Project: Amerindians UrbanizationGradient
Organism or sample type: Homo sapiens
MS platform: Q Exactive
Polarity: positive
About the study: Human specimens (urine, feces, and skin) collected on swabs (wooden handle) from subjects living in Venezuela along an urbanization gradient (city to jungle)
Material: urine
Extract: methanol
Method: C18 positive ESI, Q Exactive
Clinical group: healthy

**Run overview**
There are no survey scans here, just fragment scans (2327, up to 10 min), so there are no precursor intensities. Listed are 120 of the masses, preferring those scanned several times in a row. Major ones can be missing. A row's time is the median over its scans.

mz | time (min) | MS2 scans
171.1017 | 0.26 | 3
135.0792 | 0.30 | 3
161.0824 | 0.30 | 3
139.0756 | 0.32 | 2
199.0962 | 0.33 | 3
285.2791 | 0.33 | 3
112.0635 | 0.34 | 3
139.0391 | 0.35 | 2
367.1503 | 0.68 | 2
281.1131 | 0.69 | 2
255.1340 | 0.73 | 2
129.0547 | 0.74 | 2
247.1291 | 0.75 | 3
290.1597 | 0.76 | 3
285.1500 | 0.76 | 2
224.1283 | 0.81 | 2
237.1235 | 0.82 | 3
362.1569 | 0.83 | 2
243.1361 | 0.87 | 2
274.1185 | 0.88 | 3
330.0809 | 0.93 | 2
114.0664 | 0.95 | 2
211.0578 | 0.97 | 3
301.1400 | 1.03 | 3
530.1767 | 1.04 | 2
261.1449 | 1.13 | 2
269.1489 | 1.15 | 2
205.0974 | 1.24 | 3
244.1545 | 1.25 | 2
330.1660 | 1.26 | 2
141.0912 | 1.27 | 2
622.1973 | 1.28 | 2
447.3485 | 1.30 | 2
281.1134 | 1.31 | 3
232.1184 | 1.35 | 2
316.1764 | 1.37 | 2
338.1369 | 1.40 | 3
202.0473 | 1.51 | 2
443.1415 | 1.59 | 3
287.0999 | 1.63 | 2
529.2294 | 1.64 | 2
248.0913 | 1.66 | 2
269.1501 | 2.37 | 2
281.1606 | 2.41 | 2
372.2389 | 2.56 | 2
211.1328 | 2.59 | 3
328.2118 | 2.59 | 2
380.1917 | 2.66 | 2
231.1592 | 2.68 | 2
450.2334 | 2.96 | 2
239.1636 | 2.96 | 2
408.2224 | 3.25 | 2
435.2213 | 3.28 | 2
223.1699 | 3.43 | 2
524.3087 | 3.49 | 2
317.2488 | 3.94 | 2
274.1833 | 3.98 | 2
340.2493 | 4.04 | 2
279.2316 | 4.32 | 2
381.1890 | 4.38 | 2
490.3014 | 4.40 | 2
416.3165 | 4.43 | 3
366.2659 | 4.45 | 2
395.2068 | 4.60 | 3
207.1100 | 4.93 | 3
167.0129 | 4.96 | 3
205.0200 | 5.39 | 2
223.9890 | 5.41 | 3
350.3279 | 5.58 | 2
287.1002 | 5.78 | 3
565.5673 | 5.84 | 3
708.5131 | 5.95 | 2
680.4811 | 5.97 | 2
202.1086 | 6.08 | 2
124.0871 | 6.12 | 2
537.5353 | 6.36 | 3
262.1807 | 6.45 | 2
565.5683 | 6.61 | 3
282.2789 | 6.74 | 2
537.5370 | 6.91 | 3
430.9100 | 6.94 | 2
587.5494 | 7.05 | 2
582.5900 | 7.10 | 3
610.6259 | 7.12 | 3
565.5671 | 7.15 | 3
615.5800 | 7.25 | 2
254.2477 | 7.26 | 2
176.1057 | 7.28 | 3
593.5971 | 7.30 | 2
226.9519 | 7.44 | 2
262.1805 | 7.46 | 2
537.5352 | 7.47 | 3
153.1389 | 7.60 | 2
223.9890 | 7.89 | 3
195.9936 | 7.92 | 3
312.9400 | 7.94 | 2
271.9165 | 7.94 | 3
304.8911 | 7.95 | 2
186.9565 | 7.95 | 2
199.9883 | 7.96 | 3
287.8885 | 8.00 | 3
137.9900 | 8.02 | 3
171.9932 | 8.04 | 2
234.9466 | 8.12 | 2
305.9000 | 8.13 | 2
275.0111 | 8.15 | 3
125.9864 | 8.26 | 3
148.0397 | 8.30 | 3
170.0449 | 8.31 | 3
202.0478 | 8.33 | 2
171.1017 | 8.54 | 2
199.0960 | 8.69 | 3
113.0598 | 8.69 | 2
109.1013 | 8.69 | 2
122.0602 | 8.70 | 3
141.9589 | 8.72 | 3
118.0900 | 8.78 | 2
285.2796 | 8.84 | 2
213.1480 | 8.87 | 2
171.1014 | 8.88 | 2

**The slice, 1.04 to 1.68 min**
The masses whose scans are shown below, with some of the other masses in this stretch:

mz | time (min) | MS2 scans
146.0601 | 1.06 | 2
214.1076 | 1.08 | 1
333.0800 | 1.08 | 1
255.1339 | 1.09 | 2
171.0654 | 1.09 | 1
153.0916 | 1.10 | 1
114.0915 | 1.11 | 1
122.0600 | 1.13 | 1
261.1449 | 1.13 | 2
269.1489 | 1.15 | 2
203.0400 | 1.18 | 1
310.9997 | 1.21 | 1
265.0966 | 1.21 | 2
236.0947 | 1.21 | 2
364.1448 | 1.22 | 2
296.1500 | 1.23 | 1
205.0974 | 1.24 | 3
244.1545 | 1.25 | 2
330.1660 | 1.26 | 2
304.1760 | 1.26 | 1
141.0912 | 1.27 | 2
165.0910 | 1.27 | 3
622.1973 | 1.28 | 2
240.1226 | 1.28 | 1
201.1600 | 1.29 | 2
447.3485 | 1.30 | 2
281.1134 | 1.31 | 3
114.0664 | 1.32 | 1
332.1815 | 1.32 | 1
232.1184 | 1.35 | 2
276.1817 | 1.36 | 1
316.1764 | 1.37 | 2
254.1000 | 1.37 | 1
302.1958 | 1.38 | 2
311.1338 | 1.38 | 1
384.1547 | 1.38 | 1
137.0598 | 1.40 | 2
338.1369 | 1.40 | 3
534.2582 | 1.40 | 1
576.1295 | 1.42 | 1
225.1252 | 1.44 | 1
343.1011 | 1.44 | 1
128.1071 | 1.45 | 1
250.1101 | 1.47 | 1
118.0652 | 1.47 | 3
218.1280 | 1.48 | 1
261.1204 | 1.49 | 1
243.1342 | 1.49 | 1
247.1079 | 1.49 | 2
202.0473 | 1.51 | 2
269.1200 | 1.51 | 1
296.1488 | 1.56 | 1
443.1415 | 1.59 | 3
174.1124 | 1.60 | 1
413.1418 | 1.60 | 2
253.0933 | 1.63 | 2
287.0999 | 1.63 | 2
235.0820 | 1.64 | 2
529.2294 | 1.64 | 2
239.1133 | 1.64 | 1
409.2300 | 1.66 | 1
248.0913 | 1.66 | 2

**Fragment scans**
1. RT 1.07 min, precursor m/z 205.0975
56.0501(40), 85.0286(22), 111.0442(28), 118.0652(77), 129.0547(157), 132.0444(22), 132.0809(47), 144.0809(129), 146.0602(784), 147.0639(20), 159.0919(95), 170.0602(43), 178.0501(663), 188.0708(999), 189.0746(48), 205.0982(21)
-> [M+H]+ of C11H12N2O2, probably Tryptophan, NC(Cc1c[nH]c2ccccc12)C(=O)O. Estimated probability 0.81. Likely class: Indoles and derivatives.
Peaks: 56.0501 = C3H6N+; 118.0652 = C8H8N+ (piece *c1c[nH]c2ccccc12); 132.0809 = C9H10N+ (piece *Cc1c[nH]c2ccccc12); 144.0809 = C10H10N+; 146.0602 = C9H8NO+; 159.0919 = C10H11N2+ tryptophan immonium; 170.0602 = C11H8NO+; 188.0708 = C11H10NO2+; 205.0982 = precursor
Possible structures for C11H12N2O2 [M+H]+ (probability): 0.81 Tryptophan, NC(Cc1c[nH]c2ccccc12)C(=O)O; 0.19 none of these

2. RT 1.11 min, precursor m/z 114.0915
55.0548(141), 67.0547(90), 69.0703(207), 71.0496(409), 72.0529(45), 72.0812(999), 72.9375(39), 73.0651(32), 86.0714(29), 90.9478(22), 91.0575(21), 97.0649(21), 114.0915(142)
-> C6H12NO+; most likely C6H11NO as [M+H]+. No structure assigned. Estimated probability 0.74.
Peaks: 55.0548 = C4H7+; 67.0547 = C5H7+; 69.0703 = C5H9+; 71.0496 = C4H7O+; 72.0812 = C4H10N+; 114.0915 = precursor

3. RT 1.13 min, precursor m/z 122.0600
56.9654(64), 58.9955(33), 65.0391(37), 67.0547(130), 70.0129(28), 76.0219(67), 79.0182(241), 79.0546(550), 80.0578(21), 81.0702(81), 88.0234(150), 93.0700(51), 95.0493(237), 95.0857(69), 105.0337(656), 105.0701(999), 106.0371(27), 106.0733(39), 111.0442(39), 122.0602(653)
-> Composition C7H8NO+; not identified further. Estimated probability 1.00.
Peaks: 67.0547 = C5H7+; 79.0182 = C5H3O+; 79.0546 = C6H7+; 95.0493 = C6H7O+; 105.0337 = C7H5O+; 122.0602 = precursor

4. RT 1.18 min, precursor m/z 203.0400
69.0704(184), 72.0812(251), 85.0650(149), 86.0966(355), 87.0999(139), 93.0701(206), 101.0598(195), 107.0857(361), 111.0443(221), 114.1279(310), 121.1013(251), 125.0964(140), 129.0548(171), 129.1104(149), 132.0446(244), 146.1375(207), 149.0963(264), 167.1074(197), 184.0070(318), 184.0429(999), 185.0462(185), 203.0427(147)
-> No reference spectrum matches. Formula: undetermined.

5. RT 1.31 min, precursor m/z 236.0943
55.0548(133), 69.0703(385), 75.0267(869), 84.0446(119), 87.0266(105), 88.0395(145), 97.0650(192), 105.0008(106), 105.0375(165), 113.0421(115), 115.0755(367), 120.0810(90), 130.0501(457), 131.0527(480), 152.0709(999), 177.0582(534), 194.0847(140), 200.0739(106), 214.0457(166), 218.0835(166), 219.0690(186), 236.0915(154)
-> C9H18NO4S+; most likely C9H17NO4S as [M+H]+. No structure assigned. Estimated probability 0.87. Likely class: Carboxylic acids and derivatives.
Peaks: 55.0548 = C4H7+; 69.0703 = C5H9+; 75.0267 = C3H7S+; 84.0446 = C4H6NO+; 87.0266 = C4H7S+; 88.0395 = C3H6NO2+; 97.0650 = C6H9O+; 105.0008 = C3H5O2S+; 105.0375 = C4H9OS+; 113.0421 = C6H9S+; 115.0755 = C6H11O2+; 120.0810 = C8H10N+; 130.0501 = C5H8NO3+; 131.0527 = C6H11OS+; 152.0709 = C8H10NO2+; 177.0582 = C7H13O3S+; 194.0847 = C7H16NO3S+; 200.0739 = C9H14NO2S+; 219.0690 = C9H15O4S+
Possible structures for C9H17NO4S [M+H]+ (probability): 0.06 2-acetamido-3-(4-hydroxybutan-2-ylsulfanyl)propanoic acid, CC(=O)NC(CSC(C)CCO)C(=O)O; 0.05 N-acetyl-S-(3-hydroxypropyl-1-methyl)-cysteine, CC(=O)NC(CSCCCCO)C(=O)O; 0.89 none of these

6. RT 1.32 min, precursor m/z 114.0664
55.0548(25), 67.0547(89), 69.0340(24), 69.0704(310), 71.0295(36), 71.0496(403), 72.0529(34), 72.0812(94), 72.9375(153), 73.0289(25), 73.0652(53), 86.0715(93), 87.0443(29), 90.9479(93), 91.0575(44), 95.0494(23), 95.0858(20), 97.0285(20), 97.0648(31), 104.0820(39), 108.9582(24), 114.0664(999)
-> Tentative composition C4H8N3O+. This scan alone may not settle the call.

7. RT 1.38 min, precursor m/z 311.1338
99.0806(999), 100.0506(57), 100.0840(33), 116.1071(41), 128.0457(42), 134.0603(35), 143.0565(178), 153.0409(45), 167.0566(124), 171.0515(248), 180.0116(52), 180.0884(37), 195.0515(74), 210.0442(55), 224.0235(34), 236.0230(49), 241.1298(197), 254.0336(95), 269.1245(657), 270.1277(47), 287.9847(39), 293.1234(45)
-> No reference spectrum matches. Ranked ion formulas (unconfirmed): C13H19N4O5+ 0.52. Top candidate: [M+H]+ of C13H18N4O5. Under C13H19N4O5+: fragments: 293.1234 C13H17N4O4+, 269.1245 C11H17N4O4+, 241.1298 C10H17N4O3+, 195.0515 C7H7N4O3+, 171.0515 C5H7N4O3+, 167.0566 C6H7N4O2+, 153.0409 C5H5N4O2+, 143.0565 C4H7N4O2+, 128.0457 C4H6N3O2+, 116.1071 C6H14NO+, 100.0506 C3H6N3O+, 99.0806 C6H11O+. Mass differences fit C2H2O to 269.1245.

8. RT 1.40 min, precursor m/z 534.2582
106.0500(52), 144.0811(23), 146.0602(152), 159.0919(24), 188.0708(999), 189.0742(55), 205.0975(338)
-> Tentative composition C25H36N5O8+. This scan alone may not settle the call. Estimated probability 0.87.
Peaks: 106.0500 = C3H8NO3+; 146.0602 = C9H8NO+; 188.0708 = C11H10NO2+; 205.0975 = C11H13N2O2+

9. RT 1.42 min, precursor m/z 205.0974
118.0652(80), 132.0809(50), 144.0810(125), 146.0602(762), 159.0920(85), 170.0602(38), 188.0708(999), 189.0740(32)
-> Level 2: Tryptophan | C11H12N2O2 | [M+H]+ | NC(Cc1c[nH]c2ccccc12)C(=O)O Could also be O=C(O)CNCc1c[nH]c2ccccc12.
Peaks: 118.0652 = C8H8N+; 132.0809 = C9H10N+; 144.0810 = C10H10N+; 146.0602 = C9H8NO+; 159.0920 = C10H11N2+; 170.0602 = C11H8NO+; 188.0708 = C11H10NO2+

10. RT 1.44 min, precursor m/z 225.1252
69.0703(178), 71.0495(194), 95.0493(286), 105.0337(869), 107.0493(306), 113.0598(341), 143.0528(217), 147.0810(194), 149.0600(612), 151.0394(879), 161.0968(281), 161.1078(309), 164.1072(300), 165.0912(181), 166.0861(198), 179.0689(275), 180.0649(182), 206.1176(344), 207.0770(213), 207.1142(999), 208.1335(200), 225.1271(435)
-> Tentative composition C11H17N2O3+. Estimated probability 0.83.
Peaks: 69.0703 = C5H9+; 71.0495 = C4H7O+; 95.0493 = C6H7O+; 105.0337 = C7H5O+; 107.0493 = C7H7O+; 113.0598 = C6H9O2+; 147.0810 = C10H11O+; 149.0600 = C9H9O2+; 151.0394 = C8H7O3+; 161.1078 = C10H13N2+; 164.1072 = C10H14NO+; 165.0912 = C10H13O2+; 166.0861 = C9H12NO2+; 180.0649 = C9H10NO3+; 207.1142 = C11H15N2O2+

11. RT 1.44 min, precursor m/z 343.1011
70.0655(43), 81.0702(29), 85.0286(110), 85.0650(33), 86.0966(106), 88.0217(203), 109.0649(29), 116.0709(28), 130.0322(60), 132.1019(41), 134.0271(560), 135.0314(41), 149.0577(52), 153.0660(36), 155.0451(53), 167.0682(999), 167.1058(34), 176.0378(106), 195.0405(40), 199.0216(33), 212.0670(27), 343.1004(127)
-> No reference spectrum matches. Formula: undetermined. Mass differences fit C6H8O6 to 167.0682. Small ions: 155.0451 C6H7N2O3+, 86.0966 C5H12N+, 85.0286 C4H5O2+.

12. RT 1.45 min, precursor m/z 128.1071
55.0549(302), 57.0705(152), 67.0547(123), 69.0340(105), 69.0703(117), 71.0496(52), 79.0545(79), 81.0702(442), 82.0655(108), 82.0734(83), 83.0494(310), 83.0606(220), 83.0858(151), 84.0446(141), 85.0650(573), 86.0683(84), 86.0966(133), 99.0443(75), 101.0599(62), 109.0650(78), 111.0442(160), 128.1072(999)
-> C7H14NO+; most likely C7H13NO as [M+H]+. No structure assigned. Estimated probability 0.73.
Peaks: 55.0549 = C4H7+; 57.0705 = C4H9+; 67.0547 = C5H7+; 69.0340 = C4H5O+; 69.0703 = C5H9+; 71.0496 = C4H7O+; 79.0545 = C6H7+; 81.0702 = C6H9+; 82.0655 = C5H8N+; 83.0494 = C5H7O+; 83.0858 = C6H11+; 84.0446 = C4H6NO+; 85.0650 = C5H9O+; 86.0966 = C5H12N+; 128.1072 = precursor
Possible structures for C7H13NO [M+H]+ (probability): 0.11 3-quinuclidinol, OC1CN2CCC1CC2; 0.03 1-amino-5-methylhex-4-en-3-one, CC(C)=CC(=O)CCN; 0.86 none of these

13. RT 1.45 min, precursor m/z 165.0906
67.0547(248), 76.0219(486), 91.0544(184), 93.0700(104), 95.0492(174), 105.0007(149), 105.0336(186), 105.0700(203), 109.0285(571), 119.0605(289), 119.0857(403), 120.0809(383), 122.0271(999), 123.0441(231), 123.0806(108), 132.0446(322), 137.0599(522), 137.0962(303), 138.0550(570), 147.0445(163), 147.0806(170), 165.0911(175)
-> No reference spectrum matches. Formula: undetermined. Mass differences fit CO to 137.0962, C2H4 to 137.0599, CH2O2 to 119.0857, C4H8 to 109.0285. Small ions: 120.0809 C8H10N+, 119.0857 C9H11+, 119.0605 C7H7N2+, 105.0700 C8H9+, 93.0700 C7H9+, 91.0544 C7H7+, 67.0547 C5H7+. Possible markers: 120.0809 (phenylalanine immonium), 91.0544 (benzyl or tropylium).

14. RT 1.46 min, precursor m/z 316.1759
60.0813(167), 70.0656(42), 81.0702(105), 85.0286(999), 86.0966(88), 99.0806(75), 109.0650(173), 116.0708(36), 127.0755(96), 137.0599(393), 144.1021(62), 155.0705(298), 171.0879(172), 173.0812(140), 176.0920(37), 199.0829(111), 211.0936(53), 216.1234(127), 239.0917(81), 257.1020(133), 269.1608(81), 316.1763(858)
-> Level 3: CAR 8:2;O2 | C15H25NO6 | [M+H]+.
Peaks: 60.0813 = C3H10N+; 70.0656 = C4H8N+; 81.0702 = C6H9+; 85.0286 = C4H5O2+; 86.0966 = C5H12N+; 99.0806 = C6H11O+; 109.0650 = C7H9O+; 127.0755 = C7H11O2+; 137.0599 = C8H9O2+; 144.1021 = C7H14NO2+; 155.0705 = C8H11O3+; 173.0812 = C8H13O4+; 216.1234 = C10H18NO4+; 239.0917 = C12H15O5+; 257.1020 = C12H17O6+; 316.1763 = precursor

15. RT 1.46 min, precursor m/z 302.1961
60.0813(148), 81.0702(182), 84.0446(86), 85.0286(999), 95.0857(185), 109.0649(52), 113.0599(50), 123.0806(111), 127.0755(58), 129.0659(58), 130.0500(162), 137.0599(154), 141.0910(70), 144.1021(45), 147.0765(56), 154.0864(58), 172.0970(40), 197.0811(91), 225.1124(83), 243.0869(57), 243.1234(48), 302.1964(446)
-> [M+H]+ of CAR 8:1;O, C15H27NO5 (rule-based lipid annotation). The places of the oxygens and of any double bond are not determined.
Peaks: 60.0813 = C3H10N+; 81.0702 = C6H9+; 84.0446 = C4H6NO+; 85.0286 = C4H5O2+; 95.0857 = C7H11+; 109.0649 = C7H9O+; 113.0599 = C6H9O2+; 123.0806 = C8H11O+; 127.0755 = C7H11O2+; 130.0500 = C5H8NO3+; 137.0599 = C8H9O2+; 141.0910 = C8H13O2+; 144.1021 = C7H14NO2+; 154.0864 = C8H12NO2+; 225.1124 = C12H17O4+; 243.1234 = C12H19O5+; 302.1964 = precursor

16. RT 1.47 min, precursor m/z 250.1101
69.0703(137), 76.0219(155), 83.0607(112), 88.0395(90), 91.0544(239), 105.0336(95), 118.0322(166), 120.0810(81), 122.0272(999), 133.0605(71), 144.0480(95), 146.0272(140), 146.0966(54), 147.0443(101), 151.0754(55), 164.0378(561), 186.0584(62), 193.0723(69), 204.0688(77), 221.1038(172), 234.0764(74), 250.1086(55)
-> C10H20NO4S+; most likely C10H19NO4S as [M+H]+. No structure assigned. Estimated probability 0.80. Likely class: Carboxylic acids and derivatives. This scan alone may not settle the call.
Peaks: 69.0703 = C5H9+; 76.0219 = C2H6NS+; 88.0395 = C3H6NO2+; 91.0544 = C7H7+; 105.0336 = C7H5O+; 118.0322 = C4H8NOS+; 120.0810 = C8H10N+; 122.0272 = C3H8NO2S+; 144.0480 = C6H10NOS+; 146.0272 = C5H8NO2S+; 146.0966 = C10H12N+; 151.0754 = C9H11O2+; 164.0378 = C5H10NO3S+; 186.0584 = C8H12NO2S+; 204.0688 = C8H14NO3S+; 250.1086 = precursor
Possible structures for C10H19NO4S [M+H]+ (probability): 0.21 N-acetylfelinine*, CC(=O)NC(CSC(C)(C)CCO)C(=O)O; 0.79 none of these

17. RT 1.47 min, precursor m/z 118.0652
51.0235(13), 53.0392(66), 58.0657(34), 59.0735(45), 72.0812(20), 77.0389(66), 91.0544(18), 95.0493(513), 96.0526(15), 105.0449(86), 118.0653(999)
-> Tentative composition C8H8N+.

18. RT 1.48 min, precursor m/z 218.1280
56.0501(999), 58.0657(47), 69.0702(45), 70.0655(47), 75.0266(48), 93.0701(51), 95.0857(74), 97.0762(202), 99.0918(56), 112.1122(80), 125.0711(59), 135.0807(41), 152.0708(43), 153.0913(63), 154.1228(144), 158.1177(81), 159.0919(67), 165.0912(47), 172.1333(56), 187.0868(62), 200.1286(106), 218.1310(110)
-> [M+H]+ of C12H15N3O; a weak lead is Noramidopyrine, CNc1c(C)n(C)n(-c2ccccc2)c1=O or something close to it. Estimated probability 0.60.
Peaks: 56.0501 = C3H6N+; 58.0657 = C3H8N+; 69.0702 = C5H9+; 70.0655 = C4H8N+; 93.0701 = C7H9+; 95.0857 = C7H11+; 97.0762 = C5H9N2+; 99.0918 = C5H11N2+; 125.0711 = C6H9N2O+; 135.0807 = C9H11O+; 159.0919 = C10H11N2+; 187.0868 = C11H11N2O+; 218.1310 = precursor
Possible structures for C12H15N3O [M+H]+ (probability): 0.44 Noramidopyrine, CNc1c(C)n(C)n(-c2ccccc2)c1=O; 0.56 none of these

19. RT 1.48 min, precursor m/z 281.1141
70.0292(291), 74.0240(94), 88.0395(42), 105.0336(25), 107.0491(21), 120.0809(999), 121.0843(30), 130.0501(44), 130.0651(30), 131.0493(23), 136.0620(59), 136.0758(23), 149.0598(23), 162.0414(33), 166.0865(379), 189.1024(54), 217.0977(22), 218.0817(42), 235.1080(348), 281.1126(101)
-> Tentatively beta-aspartyl-phenylalanine, NC(CC(=O)NC(Cc1ccccc1)C(=O)O)C(=O)O (C13H16N2O5, [M+H]+). Estimated probability 0.62.
Peaks: 70.0292 = C3H4NO+; 74.0240 = C2H4NO2+; 88.0395 = C3H6NO2+; 120.0809 = C8H10N+; 130.0501 = C5H8NO3+; 166.0865 = C9H12NO2+; 189.1024 = C11H13N2O+; 218.0817 = C12H12NO3+; 235.1080 = C12H15N2O3+; 281.1126 = precursor
Possible structures for C13H16N2O5 [M+H]+ (probability): 0.62 beta-aspartyl-phenylalanine, NC(CC(=O)NC(Cc1ccccc1)C(=O)O)C(=O)O; 0.05 Asp-Phe, NC(CC(=O)O)C(=O)NC(Cc1ccccc1)C(=O)O; 0.33 none of these

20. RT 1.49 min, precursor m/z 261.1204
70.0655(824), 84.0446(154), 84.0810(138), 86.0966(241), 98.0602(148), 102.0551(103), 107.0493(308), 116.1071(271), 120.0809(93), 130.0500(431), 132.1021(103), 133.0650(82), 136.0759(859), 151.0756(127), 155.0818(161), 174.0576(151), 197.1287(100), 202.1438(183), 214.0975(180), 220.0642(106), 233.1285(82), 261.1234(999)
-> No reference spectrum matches. Formula: undetermined. Small ions: 155.0818 C7H11N2O2+, 130.0500 C5H8NO3+, 120.0809 C8H10N+, 102.0551 C4H8NO2+, 86.0966 C5H12N+, 84.0810 C5H10N+, 84.0446 C4H6NO+, 70.0655 C4H8N+. Possible markers: 86.0966 (leucine or isoleucine immonium), 84.0810 (lysine or pipecolate immonium), 84.0446 (glutamate or glutamine fragment).

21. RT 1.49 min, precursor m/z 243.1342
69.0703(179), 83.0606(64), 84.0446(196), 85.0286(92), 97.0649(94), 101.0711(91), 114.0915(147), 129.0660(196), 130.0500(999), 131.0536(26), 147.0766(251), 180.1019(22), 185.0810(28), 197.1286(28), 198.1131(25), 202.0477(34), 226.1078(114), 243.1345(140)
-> C11H19N2O4+; most likely C11H18N2O4 as [M+H]+. No structure assigned. Estimated probability 0.74.
Peaks: 69.0703 = C5H9+; 83.0606 = C4H7N2+; 84.0446 = C4H6NO+; 85.0286 = C4H5O2+; 97.0649 = C6H9O+; 101.0711 = C4H9N2O+; 114.0915 = C6H12NO+; 129.0660 = C5H9N2O2+; 130.0500 = C5H8NO3+; 147.0766 = C5H11N2O3+; 226.1078 = C11H16NO4+; 243.1345 = precursor

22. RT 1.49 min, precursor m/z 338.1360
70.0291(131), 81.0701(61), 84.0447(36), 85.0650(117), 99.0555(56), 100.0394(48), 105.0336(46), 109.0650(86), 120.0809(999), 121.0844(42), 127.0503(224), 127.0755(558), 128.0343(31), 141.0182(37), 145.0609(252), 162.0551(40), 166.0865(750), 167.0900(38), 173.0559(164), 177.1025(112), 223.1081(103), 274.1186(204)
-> [M+H]+ of C15H19N3O6; a weak lead is Asp-Gly-Phe, NC(CC(=O)O)C(=O)NCC(=O)NC(Cc1ccccc1)C(=O)O or something close to it. Estimated probability 0.51.
Peaks: 70.0291 = C3H4NO+; 81.0701 = C6H9+; 85.0650 = C5H9O+; 99.0555 = C4H7N2O+; 100.0394 = C4H6NO2+; 105.0336 = C7H5O+; 109.0650 = C7H9O+; 120.0809 = C8H10N+; 127.0503 = C5H7N2O2+; 127.0755 = C7H11O2+; 145.0609 = C5H9N2O3+; 162.0551 = C9H8NO2+; 166.0865 = C9H12NO2+; 173.0559 = C6H9N2O4+; 177.1025 = C10H13N2O+; 223.1081 = C11H15N2O3+; 274.1186 = C14H16N3O3+
Possible structures for C15H19N3O6 [M+H]+ (probability): 0.22 Asp-Gly-Phe, NC(CC(=O)O)C(=O)NCC(=O)NC(Cc1ccccc1)C(=O)O; 0.78 none of these

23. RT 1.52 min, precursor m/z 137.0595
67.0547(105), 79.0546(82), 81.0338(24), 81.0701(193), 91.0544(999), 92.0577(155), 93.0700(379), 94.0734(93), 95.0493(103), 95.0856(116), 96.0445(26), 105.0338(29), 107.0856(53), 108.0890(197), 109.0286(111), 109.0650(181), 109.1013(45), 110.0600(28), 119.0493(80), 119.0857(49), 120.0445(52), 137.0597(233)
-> Composition C8H9O2+; not identified further. Estimated probability 1.00.
Peaks: 67.0547 = C5H7+; 79.0546 = C6H7+; 81.0701 = C6H9+; 91.0544 = C7H7+; 93.0700 = C7H9+; 95.0493 = C6H7O+; 109.0286 = C6H5O2+; 109.0650 = C7H9O+; 119.0493 = C8H7O+; 137.0597 = precursor

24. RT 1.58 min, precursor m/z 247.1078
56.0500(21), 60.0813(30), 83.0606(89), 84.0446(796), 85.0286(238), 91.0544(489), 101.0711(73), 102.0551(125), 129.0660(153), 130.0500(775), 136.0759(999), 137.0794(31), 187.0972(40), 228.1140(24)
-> Phenylacetylglutamine, NC(=O)CCC(NC(=O)Cc1ccccc1)C(=O)O; C13H16N2O4, [M+H-H2O]+. No standard was run. Estimated probability 0.90. Likely class: Carboxylic acids and derivatives.
Peaks: 83.0606 = C4H7N2+; 84.0446 = C4H6NO+; 85.0286 = C4H5O2+; 91.0544 = C7H7+ benzyl/tropylium; 101.0711 = C4H9N2O+; 102.0551 = C4H8NO2+; 129.0660 = C5H9N2O2+; 130.0500 = C5H8NO3+ (piece *C(CCC(N)=O)C(=O)O); 136.0759 = C8H10NO+ (piece *NC(=O)Cc1ccccc1)
Possible structures (probability): 0.90 Phenylacetylglutamine, NC(=O)CCC(NC(=O)Cc1ccccc1)C(=O)O as [M+H-H2O]+; 0.07 Antineoplaston A10, O=C1CCC(NC(=O)Cc2ccccc2)C(=O)N1 as [M+H]+; 0.03 none of these

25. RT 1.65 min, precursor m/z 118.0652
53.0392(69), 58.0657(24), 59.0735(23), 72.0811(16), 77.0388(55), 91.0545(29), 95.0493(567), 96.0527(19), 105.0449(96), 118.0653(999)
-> Tentative composition C8H8N+.

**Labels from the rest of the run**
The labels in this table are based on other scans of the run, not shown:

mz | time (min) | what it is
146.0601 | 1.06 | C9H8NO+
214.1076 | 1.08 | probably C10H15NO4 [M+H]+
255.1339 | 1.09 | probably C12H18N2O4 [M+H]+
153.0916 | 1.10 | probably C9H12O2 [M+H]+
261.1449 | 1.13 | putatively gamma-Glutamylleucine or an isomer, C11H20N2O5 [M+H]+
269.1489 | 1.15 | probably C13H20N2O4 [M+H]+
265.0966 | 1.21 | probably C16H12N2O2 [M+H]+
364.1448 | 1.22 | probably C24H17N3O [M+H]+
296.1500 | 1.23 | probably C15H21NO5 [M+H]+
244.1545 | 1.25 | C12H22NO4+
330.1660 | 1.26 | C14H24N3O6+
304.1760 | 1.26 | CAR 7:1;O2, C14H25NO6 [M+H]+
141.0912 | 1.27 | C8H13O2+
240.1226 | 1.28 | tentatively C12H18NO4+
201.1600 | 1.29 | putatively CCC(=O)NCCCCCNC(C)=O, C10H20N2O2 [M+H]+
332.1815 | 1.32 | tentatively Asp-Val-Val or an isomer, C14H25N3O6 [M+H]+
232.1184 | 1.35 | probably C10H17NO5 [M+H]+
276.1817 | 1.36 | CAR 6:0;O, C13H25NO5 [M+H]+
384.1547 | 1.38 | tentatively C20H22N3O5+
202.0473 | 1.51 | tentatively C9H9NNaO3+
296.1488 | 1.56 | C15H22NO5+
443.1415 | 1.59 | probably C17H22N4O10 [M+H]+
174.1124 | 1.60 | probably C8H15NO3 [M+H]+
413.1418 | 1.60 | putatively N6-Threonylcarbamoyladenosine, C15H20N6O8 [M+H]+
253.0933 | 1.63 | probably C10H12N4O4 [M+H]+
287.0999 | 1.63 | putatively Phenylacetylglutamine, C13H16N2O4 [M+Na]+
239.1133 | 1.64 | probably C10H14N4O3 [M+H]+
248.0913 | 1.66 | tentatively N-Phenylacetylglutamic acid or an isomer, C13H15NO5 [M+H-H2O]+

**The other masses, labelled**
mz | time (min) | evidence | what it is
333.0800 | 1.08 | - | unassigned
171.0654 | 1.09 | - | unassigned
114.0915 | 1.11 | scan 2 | probably C6H11NO [M+H]+
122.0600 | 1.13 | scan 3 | C7H8NO+
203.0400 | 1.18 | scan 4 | unassigned
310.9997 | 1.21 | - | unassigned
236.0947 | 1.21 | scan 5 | probably C9H17NO4S [M+H]+
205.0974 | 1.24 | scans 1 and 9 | likely Tryptophan, C11H12N2O2 [M+H]+
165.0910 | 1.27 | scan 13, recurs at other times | unassigned (perhaps background, or a peak's tail)
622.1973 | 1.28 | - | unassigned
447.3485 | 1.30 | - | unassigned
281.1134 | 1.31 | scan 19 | tentatively beta-aspartyl-phenylalanine, C13H16N2O5 [M+H]+
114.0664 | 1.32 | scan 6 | tentatively C4H8N3O+
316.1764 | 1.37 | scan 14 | CAR 8:2;O2, C15H25NO6 [M+H]+
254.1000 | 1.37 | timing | probably [M+Na]+ of the molecule that gives 232.1184 (C10H17NO5)
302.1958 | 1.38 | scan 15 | CAR 8:1;O, C15H27NO5 [M+H]+
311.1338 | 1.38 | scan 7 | unassigned
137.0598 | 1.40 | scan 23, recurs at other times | C8H9O2+ (perhaps background, or a peak's tail)
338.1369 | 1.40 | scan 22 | tentatively Asp-Gly-Phe or an isomer, C15H19N3O6 [M+H]+
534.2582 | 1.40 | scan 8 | tentatively C25H36N5O8+
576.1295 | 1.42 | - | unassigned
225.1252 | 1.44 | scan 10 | tentatively C11H17N2O3+
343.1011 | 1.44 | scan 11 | unassigned
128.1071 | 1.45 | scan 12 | probably C7H13NO [M+H]+
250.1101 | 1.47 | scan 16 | probably C10H19NO4S [M+H]+
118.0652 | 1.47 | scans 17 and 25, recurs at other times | tentatively C8H8N+ (perhaps background, or a peak's tail)
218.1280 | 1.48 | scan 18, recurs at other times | tentatively Noramidopyrine or an isomer, C12H15N3O [M+H]+ (perhaps background, or a peak's tail)
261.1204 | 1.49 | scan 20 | unassigned
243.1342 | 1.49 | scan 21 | probably C11H18N2O4 [M+H]+
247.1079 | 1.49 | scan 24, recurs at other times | Phenylacetylglutamine, C13H16N2O4 [M+H-H2O]+ (perhaps background, or a peak's tail)
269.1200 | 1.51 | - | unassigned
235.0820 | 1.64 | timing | probably [M+H-H2O]+ of the molecule that gives 253.0933 (C10H12N4O4)
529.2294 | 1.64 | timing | probably [2M+H]+ of the molecule that gives 287.0999 (putatively Phenylacetylglutamine)
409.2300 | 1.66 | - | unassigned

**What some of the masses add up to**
- At 1.35 min, 2 masses probably come from one molecule, C10H17NO5: 232.1184 [M+H]+ and 254.1000 [M+Na]+.
- At 1.63 min, 2 masses probably come from one molecule, C10H12N4O4: 253.0933 [M+H]+ and 235.0820 [M+H-H2O]+.
- At 1.63 min, 2 masses probably come from one molecule, putatively Phenylacetylglutamine (C13H16N2O4): 287.0999 [M+Na]+ and 529.2294 [2M+H]+.